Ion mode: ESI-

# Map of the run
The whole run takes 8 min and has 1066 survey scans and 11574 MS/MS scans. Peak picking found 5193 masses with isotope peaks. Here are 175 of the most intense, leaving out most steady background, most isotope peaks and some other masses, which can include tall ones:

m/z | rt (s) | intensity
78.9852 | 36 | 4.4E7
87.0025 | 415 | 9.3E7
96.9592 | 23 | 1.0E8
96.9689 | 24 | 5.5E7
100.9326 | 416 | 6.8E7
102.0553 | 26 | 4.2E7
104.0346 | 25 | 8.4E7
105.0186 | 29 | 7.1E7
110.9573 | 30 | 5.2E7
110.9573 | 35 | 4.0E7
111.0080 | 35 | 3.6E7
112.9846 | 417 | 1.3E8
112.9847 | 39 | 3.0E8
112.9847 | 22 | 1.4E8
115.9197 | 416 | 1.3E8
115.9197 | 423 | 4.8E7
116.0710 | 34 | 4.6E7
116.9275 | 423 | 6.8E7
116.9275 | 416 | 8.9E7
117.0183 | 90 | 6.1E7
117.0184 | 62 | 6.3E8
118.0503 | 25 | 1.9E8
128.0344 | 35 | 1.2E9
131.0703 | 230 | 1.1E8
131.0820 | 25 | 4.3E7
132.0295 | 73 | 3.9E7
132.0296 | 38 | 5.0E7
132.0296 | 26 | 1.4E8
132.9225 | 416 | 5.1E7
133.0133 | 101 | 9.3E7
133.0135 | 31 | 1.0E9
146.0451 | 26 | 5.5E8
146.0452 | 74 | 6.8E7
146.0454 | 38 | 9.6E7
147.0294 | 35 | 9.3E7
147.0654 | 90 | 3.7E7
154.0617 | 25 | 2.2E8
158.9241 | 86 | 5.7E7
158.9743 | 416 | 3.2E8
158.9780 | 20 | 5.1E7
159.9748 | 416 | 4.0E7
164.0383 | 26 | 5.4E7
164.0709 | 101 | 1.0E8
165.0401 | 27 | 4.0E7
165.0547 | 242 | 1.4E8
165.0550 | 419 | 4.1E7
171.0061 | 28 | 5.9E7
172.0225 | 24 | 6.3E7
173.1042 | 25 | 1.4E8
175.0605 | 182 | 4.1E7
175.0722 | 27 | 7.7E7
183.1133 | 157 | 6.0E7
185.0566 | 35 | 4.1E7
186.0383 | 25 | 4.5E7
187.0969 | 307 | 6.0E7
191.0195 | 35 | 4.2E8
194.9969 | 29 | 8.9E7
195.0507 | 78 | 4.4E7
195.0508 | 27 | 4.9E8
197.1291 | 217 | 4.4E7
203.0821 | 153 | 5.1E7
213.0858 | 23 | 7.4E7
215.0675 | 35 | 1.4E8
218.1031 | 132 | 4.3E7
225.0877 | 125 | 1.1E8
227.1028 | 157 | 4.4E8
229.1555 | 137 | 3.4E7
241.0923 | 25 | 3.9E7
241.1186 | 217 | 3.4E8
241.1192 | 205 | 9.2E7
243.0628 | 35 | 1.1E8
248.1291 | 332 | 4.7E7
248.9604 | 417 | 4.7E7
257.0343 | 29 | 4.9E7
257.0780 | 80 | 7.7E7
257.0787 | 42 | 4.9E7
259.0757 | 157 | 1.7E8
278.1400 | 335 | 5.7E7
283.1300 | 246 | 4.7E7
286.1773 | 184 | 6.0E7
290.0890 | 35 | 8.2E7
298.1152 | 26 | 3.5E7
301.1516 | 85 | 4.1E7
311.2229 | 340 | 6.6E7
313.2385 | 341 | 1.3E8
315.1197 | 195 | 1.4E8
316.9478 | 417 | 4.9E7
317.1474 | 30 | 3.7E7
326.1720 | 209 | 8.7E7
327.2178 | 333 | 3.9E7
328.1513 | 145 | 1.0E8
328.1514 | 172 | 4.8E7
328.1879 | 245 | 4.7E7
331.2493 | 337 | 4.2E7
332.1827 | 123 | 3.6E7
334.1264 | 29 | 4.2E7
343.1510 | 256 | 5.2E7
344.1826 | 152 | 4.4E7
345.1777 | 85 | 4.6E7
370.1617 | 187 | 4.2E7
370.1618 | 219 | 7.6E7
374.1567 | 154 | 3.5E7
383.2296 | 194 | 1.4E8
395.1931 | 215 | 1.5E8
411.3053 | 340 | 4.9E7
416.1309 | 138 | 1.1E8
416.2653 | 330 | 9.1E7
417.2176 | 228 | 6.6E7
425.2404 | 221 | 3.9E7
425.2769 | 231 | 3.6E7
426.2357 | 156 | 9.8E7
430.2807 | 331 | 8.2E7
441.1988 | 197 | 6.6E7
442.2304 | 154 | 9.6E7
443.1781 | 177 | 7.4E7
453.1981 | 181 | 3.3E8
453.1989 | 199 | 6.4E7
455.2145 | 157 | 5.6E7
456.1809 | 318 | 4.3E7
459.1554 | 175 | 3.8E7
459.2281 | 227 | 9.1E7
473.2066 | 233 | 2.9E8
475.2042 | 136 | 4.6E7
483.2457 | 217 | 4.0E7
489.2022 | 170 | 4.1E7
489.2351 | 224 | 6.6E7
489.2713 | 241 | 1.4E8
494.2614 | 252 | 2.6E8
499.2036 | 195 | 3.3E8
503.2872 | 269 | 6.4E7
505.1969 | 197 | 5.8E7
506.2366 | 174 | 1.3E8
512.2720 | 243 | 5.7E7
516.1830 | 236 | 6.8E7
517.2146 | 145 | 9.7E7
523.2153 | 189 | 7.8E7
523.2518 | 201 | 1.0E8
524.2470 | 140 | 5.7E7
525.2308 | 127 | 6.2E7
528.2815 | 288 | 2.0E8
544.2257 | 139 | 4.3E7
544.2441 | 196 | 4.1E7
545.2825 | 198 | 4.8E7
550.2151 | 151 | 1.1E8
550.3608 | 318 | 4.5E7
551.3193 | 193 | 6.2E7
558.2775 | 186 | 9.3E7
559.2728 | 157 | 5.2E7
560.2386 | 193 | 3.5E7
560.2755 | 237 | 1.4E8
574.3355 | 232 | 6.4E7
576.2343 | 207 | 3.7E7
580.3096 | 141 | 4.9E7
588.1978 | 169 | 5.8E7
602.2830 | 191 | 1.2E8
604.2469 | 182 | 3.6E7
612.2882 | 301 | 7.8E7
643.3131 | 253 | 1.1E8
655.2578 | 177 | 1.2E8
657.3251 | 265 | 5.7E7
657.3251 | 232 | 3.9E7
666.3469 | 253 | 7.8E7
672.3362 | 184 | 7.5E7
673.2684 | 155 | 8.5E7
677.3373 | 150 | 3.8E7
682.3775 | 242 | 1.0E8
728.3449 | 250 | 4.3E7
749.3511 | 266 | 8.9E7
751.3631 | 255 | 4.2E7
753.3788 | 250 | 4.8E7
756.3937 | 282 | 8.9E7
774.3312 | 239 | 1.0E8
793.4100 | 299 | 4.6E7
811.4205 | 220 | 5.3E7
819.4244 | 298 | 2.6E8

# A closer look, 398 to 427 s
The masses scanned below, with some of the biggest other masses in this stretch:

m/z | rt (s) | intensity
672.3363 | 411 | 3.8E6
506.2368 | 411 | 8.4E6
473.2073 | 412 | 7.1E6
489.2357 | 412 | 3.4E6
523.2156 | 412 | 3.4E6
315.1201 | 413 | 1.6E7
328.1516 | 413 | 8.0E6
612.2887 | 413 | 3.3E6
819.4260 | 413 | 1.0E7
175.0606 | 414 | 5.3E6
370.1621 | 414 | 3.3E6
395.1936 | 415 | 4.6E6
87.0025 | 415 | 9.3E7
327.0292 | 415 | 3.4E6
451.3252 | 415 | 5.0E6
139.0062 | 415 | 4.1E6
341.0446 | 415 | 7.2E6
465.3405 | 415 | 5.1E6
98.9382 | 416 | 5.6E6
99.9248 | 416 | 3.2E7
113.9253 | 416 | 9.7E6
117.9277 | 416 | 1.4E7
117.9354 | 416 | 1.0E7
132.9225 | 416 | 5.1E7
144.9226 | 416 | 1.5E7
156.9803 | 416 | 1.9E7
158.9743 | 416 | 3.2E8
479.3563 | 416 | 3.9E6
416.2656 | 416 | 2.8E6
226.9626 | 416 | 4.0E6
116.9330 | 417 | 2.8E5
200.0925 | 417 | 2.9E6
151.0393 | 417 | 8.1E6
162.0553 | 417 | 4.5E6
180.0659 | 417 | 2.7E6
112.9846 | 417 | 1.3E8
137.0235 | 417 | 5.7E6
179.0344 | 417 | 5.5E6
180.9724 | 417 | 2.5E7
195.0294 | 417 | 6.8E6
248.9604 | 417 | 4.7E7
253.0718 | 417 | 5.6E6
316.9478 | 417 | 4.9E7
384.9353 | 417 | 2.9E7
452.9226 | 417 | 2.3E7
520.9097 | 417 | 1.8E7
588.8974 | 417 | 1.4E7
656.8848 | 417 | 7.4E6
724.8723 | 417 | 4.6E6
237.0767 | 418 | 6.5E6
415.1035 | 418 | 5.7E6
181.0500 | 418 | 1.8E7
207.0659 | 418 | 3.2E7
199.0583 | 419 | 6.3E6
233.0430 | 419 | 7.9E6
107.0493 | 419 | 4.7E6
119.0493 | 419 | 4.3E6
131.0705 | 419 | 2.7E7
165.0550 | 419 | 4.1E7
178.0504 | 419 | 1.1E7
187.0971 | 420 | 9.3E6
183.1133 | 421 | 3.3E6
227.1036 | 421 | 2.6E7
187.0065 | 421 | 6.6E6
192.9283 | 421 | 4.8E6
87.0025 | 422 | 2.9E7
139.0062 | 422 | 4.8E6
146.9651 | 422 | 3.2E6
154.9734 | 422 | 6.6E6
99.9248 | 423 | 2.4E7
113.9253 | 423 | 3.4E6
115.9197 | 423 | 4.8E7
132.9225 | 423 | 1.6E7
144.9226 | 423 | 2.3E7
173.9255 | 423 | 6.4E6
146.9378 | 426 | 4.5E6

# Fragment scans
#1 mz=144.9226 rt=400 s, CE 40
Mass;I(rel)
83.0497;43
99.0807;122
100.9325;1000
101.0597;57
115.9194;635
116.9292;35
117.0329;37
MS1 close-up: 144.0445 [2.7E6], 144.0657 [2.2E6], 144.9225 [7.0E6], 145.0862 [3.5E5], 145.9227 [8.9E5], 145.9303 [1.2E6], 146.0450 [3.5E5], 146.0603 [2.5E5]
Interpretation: Reads as inorganic or metal-containing ion.

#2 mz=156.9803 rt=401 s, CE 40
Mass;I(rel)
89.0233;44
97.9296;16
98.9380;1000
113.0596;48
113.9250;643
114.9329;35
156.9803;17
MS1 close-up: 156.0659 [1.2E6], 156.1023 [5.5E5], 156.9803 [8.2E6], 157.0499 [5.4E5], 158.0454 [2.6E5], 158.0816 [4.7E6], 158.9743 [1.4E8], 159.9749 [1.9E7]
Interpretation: Reads as inorganic or metal-containing ion.

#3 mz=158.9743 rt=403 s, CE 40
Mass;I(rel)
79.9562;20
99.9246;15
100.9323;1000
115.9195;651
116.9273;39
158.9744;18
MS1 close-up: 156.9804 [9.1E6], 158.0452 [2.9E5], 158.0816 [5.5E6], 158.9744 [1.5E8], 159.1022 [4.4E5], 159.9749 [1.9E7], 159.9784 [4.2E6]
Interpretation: Reads as inorganic or metal-containing ion.

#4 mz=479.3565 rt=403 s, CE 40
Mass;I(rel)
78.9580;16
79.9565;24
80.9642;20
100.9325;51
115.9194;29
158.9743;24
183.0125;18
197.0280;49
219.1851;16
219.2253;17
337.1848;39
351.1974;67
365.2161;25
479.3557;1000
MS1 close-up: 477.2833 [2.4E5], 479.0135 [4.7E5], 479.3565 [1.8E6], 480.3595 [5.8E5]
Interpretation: Best ion formula, uncertain: C29H51O3S-.

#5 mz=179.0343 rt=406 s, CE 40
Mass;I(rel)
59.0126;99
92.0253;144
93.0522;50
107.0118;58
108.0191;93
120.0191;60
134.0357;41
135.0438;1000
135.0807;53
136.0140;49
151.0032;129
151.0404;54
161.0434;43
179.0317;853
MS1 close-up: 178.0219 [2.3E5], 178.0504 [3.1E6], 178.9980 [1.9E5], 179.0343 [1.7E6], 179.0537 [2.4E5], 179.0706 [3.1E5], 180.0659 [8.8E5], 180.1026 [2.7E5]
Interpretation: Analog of 4-Hydroxybenzoic acid (O=C(O)c1ccc(O)cc1); mass difference +42.0106, +C2H2O. (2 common, 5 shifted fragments) That gives C9H8O4 ([M-H]-). Treat the relationship as a lead only.
Peak formulas, by exact mass: 135.0438 C8H7O2- (CO2 lost); 179.0317 precursor

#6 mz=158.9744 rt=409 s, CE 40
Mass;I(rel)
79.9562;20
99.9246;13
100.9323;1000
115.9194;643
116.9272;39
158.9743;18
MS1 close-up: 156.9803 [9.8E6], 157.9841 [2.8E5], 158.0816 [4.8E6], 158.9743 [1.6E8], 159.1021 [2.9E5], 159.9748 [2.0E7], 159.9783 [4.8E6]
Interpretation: Reads as inorganic or metal-containing ion.

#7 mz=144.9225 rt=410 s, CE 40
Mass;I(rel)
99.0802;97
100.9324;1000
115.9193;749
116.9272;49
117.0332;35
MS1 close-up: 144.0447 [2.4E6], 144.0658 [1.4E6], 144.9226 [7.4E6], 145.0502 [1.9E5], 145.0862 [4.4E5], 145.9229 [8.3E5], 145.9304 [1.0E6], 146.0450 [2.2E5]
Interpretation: Reads as inorganic or metal-containing ion.

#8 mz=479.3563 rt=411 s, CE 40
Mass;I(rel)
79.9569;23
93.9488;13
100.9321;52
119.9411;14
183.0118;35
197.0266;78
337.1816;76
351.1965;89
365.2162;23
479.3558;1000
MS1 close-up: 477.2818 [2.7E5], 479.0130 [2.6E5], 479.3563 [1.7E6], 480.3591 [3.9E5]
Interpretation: Best ion formula, uncertain: C29H51O3S-.
Chance of each structure for C29H52O3S [M-H]-: CCCCCCCCCCCCc1c(CCCCCCCCCCC)cccc1S(=O)(=O)O (in silico) (6%); CCCCCCCCCCCCc1cccc(S(=O)(=O)O)c1CCCCCCCCCCC (in silico) (4%); not listed (90%)
Peak formulas, by exact mass: 183.0118 C8H7O3S-; 197.0266 C9H9O3S-; 337.1816 C19H29O3S-; 351.1965 C20H31O3S-; 479.3558 precursor

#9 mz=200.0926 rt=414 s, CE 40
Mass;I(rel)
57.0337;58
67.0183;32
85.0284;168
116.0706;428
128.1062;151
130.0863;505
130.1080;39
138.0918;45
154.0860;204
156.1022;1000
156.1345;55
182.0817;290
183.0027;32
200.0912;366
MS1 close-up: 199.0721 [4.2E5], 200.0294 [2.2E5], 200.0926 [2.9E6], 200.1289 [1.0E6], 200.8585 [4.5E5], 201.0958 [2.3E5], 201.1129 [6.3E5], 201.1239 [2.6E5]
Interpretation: The ion is C9H14NO4-. Class: Carboxylic acids and derivatives.
Peak formulas, by exact mass: 57.0337 C3H5O-; 85.0284 C4H5O2-; 116.0706 C5H10NO2- (C4H4O2 lost); 128.1062 C7H14NO- (C2O3 lost); 130.0863 C6H12NO2- (C3H2O2 lost); 138.0918 C8H12NO- (CH2O3 lost); 154.0860 C8H12NO2- (CH2O2 lost); 156.1022 C8H14NO2- (CO2 lost); 182.0817 C9H12NO3- (H2O lost); 200.0912 precursor

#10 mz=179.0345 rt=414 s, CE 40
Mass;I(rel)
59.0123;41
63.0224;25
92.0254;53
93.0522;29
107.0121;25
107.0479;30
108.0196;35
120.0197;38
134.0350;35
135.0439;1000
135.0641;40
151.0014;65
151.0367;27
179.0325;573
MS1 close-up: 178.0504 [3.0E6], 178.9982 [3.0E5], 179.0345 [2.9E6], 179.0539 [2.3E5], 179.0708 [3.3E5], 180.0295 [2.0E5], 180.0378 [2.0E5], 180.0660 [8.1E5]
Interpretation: The ion is C9H7O4-.
Peak formulas, by exact mass: 59.0123 C2H3O2-; 135.0439 C8H7O2- (CO2 lost); 179.0325 precursor

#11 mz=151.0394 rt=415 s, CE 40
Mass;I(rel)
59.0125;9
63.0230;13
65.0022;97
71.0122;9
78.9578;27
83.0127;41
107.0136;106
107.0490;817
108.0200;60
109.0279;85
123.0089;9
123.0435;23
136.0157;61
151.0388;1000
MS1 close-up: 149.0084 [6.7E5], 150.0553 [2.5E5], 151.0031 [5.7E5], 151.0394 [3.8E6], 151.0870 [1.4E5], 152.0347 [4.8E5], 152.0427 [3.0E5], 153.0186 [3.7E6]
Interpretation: The ion is C8H7O3-.
Peak formulas, by exact mass: 65.0022 C4HO- (C4H6O2 lost); 83.0127 C4H3O2- (C4H4O lost); 107.0490 C7H7O- (CO2 lost); 109.0279 C6H5O2- (C2H2O lost); 151.0388 precursor

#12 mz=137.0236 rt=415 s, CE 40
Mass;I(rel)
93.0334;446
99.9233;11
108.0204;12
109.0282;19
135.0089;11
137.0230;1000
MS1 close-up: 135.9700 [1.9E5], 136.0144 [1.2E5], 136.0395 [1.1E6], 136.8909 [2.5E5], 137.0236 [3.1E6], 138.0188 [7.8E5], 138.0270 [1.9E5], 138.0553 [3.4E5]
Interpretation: The ion is C7H5O3-. This scan alone may not settle the call.
Peak formulas, by exact mass: 93.0334 C6H5O- (CO2 lost); 109.0282 C6H5O2- (CO lost); 137.0230 precursor

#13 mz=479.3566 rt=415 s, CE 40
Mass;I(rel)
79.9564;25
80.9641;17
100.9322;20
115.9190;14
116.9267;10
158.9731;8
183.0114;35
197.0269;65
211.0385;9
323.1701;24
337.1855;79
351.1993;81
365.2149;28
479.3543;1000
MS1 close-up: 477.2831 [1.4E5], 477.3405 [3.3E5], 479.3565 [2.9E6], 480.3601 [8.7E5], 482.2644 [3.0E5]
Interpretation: Best ion formula, uncertain: C29H51O3S-.
Chance of each structure for C29H52O3S [M-H]-: CCCCCCCCCCCCc1c(CCCCCCCCCCC)cccc1S(=O)(=O)O (in silico) (6%); CCCCCCCCCCCCc1cccc(S(=O)(=O)O)c1CCCCCCCCCCC (in silico) (4%); not listed (90%)
Peak formulas, by exact mass: 80.9641 HO3S-; 183.0114 C8H7O3S-; 197.0269 C9H9O3S-; 351.1993 C20H31O3S-; 365.2149 C21H33O3S-; 479.3543 precursor

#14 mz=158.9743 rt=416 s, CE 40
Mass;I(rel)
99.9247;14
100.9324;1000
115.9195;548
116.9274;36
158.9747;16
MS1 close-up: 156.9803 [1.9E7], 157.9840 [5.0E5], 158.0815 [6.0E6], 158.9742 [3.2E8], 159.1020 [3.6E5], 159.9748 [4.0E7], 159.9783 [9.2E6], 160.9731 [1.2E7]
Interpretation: Reads as inorganic or metal-containing ion.

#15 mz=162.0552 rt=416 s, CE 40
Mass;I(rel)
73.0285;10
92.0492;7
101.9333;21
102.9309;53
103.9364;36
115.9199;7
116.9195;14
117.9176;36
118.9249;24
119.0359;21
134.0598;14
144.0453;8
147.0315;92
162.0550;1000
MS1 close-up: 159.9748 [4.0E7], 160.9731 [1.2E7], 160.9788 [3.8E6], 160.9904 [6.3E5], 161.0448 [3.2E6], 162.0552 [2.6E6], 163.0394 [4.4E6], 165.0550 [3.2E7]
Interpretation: Best ion formula, uncertain: C9H8NO2-. May be an in-source fragment.

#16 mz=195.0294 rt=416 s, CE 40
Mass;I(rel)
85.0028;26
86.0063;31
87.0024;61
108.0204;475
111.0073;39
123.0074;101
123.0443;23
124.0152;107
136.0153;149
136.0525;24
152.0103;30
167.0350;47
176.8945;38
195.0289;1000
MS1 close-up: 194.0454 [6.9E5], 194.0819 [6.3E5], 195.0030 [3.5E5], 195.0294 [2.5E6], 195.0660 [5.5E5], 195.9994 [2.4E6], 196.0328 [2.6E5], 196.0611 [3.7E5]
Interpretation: The ion is C9H7O5-.
Peak formulas, by exact mass: 111.0073 C5H3O3- (C4H4O2 lost); 123.0443 C7H7O2- (C2O3 lost); 195.0289 precursor

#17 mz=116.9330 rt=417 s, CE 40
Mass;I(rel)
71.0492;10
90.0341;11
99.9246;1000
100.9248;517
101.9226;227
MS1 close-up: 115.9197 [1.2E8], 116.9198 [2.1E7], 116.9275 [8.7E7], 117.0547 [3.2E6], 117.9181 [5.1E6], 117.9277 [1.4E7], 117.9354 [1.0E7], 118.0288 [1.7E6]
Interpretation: Reads as inorganic or metal-containing ion. The spectrum may be mixed.

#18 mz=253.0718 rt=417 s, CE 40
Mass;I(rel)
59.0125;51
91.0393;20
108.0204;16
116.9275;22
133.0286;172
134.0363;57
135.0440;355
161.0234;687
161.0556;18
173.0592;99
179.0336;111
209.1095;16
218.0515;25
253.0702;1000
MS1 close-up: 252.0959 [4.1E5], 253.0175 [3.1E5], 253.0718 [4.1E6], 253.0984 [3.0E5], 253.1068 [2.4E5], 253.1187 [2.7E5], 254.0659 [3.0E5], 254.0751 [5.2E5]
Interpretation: The ion is C12H13O6-. May be an in-source fragment.
Peak formulas, by exact mass: 59.0125 C2H3O2-; 133.0286 C8H5O2-; 135.0440 C8H7O2-; 161.0234 C9H5O3- (C3H8O3 lost); 173.0592 C11H9O2- (CH4O4 lost); 179.0336 C9H7O4- (C3H6O2 lost); 253.0702 precursor

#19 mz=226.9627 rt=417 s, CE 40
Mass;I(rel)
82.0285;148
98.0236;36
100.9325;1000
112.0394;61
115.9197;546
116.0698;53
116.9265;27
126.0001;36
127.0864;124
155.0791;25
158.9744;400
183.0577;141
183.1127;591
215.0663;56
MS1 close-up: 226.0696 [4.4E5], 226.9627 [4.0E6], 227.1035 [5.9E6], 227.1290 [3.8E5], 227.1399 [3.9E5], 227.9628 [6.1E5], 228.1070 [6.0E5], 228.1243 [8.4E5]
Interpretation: Formula: undetermined. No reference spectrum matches. The spectrum may be mixed.

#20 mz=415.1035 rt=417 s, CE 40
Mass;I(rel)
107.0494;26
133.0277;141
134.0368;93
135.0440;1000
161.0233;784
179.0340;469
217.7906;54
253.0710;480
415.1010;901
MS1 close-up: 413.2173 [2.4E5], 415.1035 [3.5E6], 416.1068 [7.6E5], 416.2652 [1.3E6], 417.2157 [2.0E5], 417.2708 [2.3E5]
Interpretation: The ion is C21H19O9-.
Peak formulas, by exact mass: 133.0277 C8H5O2-; 135.0440 C8H7O2-; 161.0233 C9H5O3-; 179.0340 C9H7O4-; 253.0710 C12H13O6-; 415.1010 precursor

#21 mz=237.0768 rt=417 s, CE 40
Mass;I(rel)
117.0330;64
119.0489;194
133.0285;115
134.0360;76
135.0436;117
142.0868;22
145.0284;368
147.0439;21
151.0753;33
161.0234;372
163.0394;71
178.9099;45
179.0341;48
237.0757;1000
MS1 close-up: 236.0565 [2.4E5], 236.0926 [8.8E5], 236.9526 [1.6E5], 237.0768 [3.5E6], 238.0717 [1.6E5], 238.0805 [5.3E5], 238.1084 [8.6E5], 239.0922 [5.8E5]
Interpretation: The ion is C12H13O5-. Class: Cinnamic acids and derivatives.
Peak formulas, by exact mass: 117.0330 C8H5O-; 119.0489 C8H7O-; 133.0285 C8H5O2-; 135.0436 C8H7O2-; 145.0284 C9H5O2- (C3H8O3 lost); 147.0439 C9H7O2- (C3H6O3 lost); 151.0753 C9H11O2- (C3H2O3 lost); 161.0234 C9H5O3- (C3H8O2 lost); 163.0394 C9H7O3- (C3H6O2 lost); 179.0341 C9H7O4- (C3H6O lost); 237.0757 precursor

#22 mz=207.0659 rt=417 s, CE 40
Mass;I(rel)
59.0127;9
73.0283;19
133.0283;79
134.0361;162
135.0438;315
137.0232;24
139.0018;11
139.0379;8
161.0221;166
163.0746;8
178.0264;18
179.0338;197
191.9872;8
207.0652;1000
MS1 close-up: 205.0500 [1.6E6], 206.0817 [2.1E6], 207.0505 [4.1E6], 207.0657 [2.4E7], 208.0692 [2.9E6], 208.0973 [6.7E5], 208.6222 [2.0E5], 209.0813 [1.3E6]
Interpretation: [M-H]- of Ethyl caffeate (C11H12O4); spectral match. CCOC(=O)C=Cc1ccc(O)c(O)c1.
Peak formulas, by exact mass: 133.0283 C8H5O2- (C3H6O2 lost); 135.0438 C8H7O2- (C3H4O2 lost); 137.0232 C7H5O3- (C4H6O lost); 139.0379 C7H7O3- (C4H4O lost); 161.0221 C9H5O3- (C2H6O lost); 179.0338 C9H7O4- caffeate; 207.0652 precursor

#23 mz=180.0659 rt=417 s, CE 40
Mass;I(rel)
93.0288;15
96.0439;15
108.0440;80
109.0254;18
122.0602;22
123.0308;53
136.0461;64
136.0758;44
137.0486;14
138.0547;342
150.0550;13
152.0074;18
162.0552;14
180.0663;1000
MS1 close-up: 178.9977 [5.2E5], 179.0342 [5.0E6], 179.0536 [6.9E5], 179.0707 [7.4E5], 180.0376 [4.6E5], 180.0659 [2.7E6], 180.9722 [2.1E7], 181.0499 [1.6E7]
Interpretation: The ion is C9H10NO3-.
Peak formulas, by exact mass: 96.0439 C5H6NO- (C4H4O2 lost); 108.0440 C6H6NO- (C3H4O2 lost); 122.0602 C7H8NO- (C2H2O2 lost); 136.0758 C8H10NO- (CO2 lost); 138.0547 C7H8NO2- (C2H2O lost); 162.0552 C9H8NO2- (H2O lost); 180.0663 precursor

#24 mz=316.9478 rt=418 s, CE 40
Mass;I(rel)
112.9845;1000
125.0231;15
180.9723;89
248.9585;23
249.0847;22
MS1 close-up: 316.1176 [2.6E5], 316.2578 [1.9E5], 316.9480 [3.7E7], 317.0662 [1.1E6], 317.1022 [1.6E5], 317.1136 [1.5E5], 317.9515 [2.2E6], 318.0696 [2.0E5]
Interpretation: Reads as salt cluster ion (C5HO6F6Na2-).

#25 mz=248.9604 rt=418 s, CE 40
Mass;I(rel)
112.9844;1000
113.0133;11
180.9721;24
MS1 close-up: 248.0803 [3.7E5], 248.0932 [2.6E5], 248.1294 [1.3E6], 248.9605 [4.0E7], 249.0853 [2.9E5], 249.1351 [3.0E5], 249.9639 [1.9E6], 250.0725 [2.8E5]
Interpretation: Reads as salt cluster ion (C4O4F6Na-).

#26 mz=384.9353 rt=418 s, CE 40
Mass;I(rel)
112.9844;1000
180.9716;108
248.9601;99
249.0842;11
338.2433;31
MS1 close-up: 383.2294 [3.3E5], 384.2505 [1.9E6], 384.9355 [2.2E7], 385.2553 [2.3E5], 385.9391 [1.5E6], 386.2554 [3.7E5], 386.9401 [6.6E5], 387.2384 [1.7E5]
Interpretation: Reads as salt cluster ion (C6O6F9Na2-).

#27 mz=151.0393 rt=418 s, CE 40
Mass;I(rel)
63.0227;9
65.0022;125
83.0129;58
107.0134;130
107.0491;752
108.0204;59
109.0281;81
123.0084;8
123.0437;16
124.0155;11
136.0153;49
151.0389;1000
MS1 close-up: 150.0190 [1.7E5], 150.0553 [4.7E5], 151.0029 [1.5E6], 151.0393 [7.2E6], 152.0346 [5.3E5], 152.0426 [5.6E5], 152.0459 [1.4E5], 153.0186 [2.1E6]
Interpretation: The ion is C8H7O3-.
Peak formulas, by exact mass: 65.0022 C4HO- (C4H6O2 lost); 83.0129 C4H3O2- (C4H4O lost); 107.0491 C7H7O- (CO2 lost); 109.0281 C6H5O2- (C2H2O lost); 151.0389 precursor

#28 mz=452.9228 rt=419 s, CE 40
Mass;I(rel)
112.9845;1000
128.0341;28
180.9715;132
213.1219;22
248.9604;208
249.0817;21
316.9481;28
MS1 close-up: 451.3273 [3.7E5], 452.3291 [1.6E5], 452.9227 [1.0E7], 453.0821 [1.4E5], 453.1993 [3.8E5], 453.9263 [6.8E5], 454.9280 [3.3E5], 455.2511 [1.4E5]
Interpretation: Reads as inorganic or metal-containing ion.

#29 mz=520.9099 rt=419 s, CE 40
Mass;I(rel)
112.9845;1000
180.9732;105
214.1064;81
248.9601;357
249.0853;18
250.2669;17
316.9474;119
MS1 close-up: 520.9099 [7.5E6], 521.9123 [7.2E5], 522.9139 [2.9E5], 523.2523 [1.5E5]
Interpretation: Reads as inorganic or metal-containing ion.

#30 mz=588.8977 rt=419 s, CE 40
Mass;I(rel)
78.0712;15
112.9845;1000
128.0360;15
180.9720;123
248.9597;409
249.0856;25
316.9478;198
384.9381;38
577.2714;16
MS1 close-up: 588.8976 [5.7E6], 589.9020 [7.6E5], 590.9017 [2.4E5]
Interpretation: Reads as inorganic or metal-containing ion.

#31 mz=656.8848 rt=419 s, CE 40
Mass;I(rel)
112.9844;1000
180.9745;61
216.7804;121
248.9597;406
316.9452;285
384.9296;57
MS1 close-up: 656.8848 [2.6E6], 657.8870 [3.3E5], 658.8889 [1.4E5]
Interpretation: Reads as inorganic or metal-containing ion.

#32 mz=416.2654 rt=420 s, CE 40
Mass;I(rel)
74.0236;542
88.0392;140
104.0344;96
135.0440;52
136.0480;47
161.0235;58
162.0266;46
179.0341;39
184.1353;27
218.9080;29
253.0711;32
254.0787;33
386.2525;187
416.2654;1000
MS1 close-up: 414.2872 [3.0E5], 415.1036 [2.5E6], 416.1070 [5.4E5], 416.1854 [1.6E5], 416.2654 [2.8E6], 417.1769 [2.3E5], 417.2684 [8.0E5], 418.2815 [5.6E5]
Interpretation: Precursor loses CH2O to 386.2525. By mass alone: 104.0344 C3H6NO3-, 88.0392 C3H6NO2-, 74.0236 C2H4NO2-. Formula: undetermined. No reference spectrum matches.

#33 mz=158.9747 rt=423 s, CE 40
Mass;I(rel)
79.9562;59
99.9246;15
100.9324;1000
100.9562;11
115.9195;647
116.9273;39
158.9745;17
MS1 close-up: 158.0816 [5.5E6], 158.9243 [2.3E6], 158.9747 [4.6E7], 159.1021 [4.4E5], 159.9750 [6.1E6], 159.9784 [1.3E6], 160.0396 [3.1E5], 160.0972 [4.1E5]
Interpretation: Reads as inorganic or metal-containing ion.

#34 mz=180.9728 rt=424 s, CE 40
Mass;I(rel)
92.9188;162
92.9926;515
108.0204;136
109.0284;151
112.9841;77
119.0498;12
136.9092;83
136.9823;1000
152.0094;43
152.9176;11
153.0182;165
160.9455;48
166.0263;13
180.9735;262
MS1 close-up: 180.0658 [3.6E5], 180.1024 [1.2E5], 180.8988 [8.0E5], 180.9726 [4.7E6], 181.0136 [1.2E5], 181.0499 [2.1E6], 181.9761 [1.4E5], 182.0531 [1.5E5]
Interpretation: Reads as inorganic or metal-containing ion.

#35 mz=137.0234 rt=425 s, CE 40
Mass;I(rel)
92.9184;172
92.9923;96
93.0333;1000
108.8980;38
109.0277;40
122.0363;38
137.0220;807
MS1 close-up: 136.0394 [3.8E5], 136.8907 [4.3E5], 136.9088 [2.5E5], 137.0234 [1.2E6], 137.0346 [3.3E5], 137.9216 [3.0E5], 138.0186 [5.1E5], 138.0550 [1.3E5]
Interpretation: C7H5O3-; most likely C7H6O3 as [M-H]-. No structure assigned.
Peak formulas, by exact mass: 93.0333 C6H5O- (CO2 lost); 109.0277 C6H5O2- (CO lost); 137.0220 precursor

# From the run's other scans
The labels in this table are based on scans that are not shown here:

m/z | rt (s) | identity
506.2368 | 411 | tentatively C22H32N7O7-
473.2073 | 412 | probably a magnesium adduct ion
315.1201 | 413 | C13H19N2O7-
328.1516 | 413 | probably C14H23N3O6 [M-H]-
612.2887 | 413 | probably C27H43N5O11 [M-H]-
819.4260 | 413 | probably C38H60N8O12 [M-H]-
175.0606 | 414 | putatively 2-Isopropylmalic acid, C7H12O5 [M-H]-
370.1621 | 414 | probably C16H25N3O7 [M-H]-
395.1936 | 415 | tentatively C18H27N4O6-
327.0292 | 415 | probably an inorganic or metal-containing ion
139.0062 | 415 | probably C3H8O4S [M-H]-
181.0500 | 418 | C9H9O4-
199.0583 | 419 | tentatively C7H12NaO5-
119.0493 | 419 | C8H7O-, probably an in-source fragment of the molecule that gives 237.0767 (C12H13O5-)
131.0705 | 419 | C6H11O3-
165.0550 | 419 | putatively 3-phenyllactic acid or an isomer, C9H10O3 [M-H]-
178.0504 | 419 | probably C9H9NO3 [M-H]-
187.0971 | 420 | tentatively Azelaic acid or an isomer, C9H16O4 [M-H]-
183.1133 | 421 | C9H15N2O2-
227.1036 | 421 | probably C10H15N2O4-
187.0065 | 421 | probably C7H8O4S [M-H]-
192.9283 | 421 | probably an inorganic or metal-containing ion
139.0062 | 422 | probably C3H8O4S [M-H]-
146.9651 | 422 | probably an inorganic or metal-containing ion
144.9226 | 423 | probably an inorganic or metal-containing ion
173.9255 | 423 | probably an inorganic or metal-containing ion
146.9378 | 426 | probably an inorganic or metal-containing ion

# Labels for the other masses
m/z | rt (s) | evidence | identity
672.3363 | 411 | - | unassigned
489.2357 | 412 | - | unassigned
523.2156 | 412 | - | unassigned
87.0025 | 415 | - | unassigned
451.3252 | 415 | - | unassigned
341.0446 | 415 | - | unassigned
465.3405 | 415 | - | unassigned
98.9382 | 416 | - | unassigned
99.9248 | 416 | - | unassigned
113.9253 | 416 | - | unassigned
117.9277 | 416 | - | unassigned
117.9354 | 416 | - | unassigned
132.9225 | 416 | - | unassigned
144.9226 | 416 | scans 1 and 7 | probably an inorganic or metal-containing ion
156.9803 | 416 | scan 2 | probably an inorganic or metal-containing ion
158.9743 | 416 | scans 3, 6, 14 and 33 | probably an inorganic or metal-containing ion
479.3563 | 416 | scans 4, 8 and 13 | tentatively C29H51O3S-
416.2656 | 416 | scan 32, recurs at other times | unassigned (perhaps background, or a peak's tail)
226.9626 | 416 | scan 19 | unassigned
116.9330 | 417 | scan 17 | probably an inorganic or metal-containing ion
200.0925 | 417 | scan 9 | C9H14NO4-
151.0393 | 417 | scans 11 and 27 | C8H7O3-
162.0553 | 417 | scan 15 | tentatively C9H8NO2-
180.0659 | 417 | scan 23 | C9H10NO3-
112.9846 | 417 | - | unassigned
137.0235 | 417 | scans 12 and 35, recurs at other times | probably C7H6O3 [M-H]- (perhaps background, or a peak's tail)
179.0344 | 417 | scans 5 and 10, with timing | C9H7O4-, probably an in-source fragment of the molecule that gives 207.0659 (putatively Ethyl caffeate)
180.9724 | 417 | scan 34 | probably an inorganic or metal-containing ion
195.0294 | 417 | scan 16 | C9H7O5-
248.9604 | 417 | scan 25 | probably a salt cluster ion
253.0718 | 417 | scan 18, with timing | probably [M+HCOO]- of the molecule that gives 207.0659 (putatively Ethyl caffeate)
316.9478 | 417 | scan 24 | probably a salt cluster ion
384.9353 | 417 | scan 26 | probably a salt cluster ion
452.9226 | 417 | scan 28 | probably an inorganic or metal-containing ion
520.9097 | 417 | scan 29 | probably an inorganic or metal-containing ion
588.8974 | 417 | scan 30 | probably an inorganic or metal-containing ion
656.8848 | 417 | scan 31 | probably an inorganic or metal-containing ion
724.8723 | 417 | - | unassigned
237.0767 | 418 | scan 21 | C12H13O5-
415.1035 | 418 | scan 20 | C21H19O9-
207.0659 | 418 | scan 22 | putatively Ethyl caffeate, C11H12O4 [M-H]-
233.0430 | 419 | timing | probably [M-H+HCOONa]- of the molecule that gives 165.0550 (putatively 3-phenyllactic acid or an isomer)
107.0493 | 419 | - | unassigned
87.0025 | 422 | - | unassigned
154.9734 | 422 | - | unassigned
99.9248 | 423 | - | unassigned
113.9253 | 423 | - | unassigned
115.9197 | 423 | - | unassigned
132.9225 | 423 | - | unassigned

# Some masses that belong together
- At 418 s, 3 masses probably come from one molecule, putatively Ethyl caffeate (C11H12O4): 207.0659 [M-H]-, 253.0718 [M+HCOO]- and 179.0344 fragment.
- At 419 s, 2 masses probably come from one molecule, putatively 3-phenyllactic acid or an isomer (C9H10O3): 165.0550 [M-H]- and 233.0430 [M-H+HCOONa]-.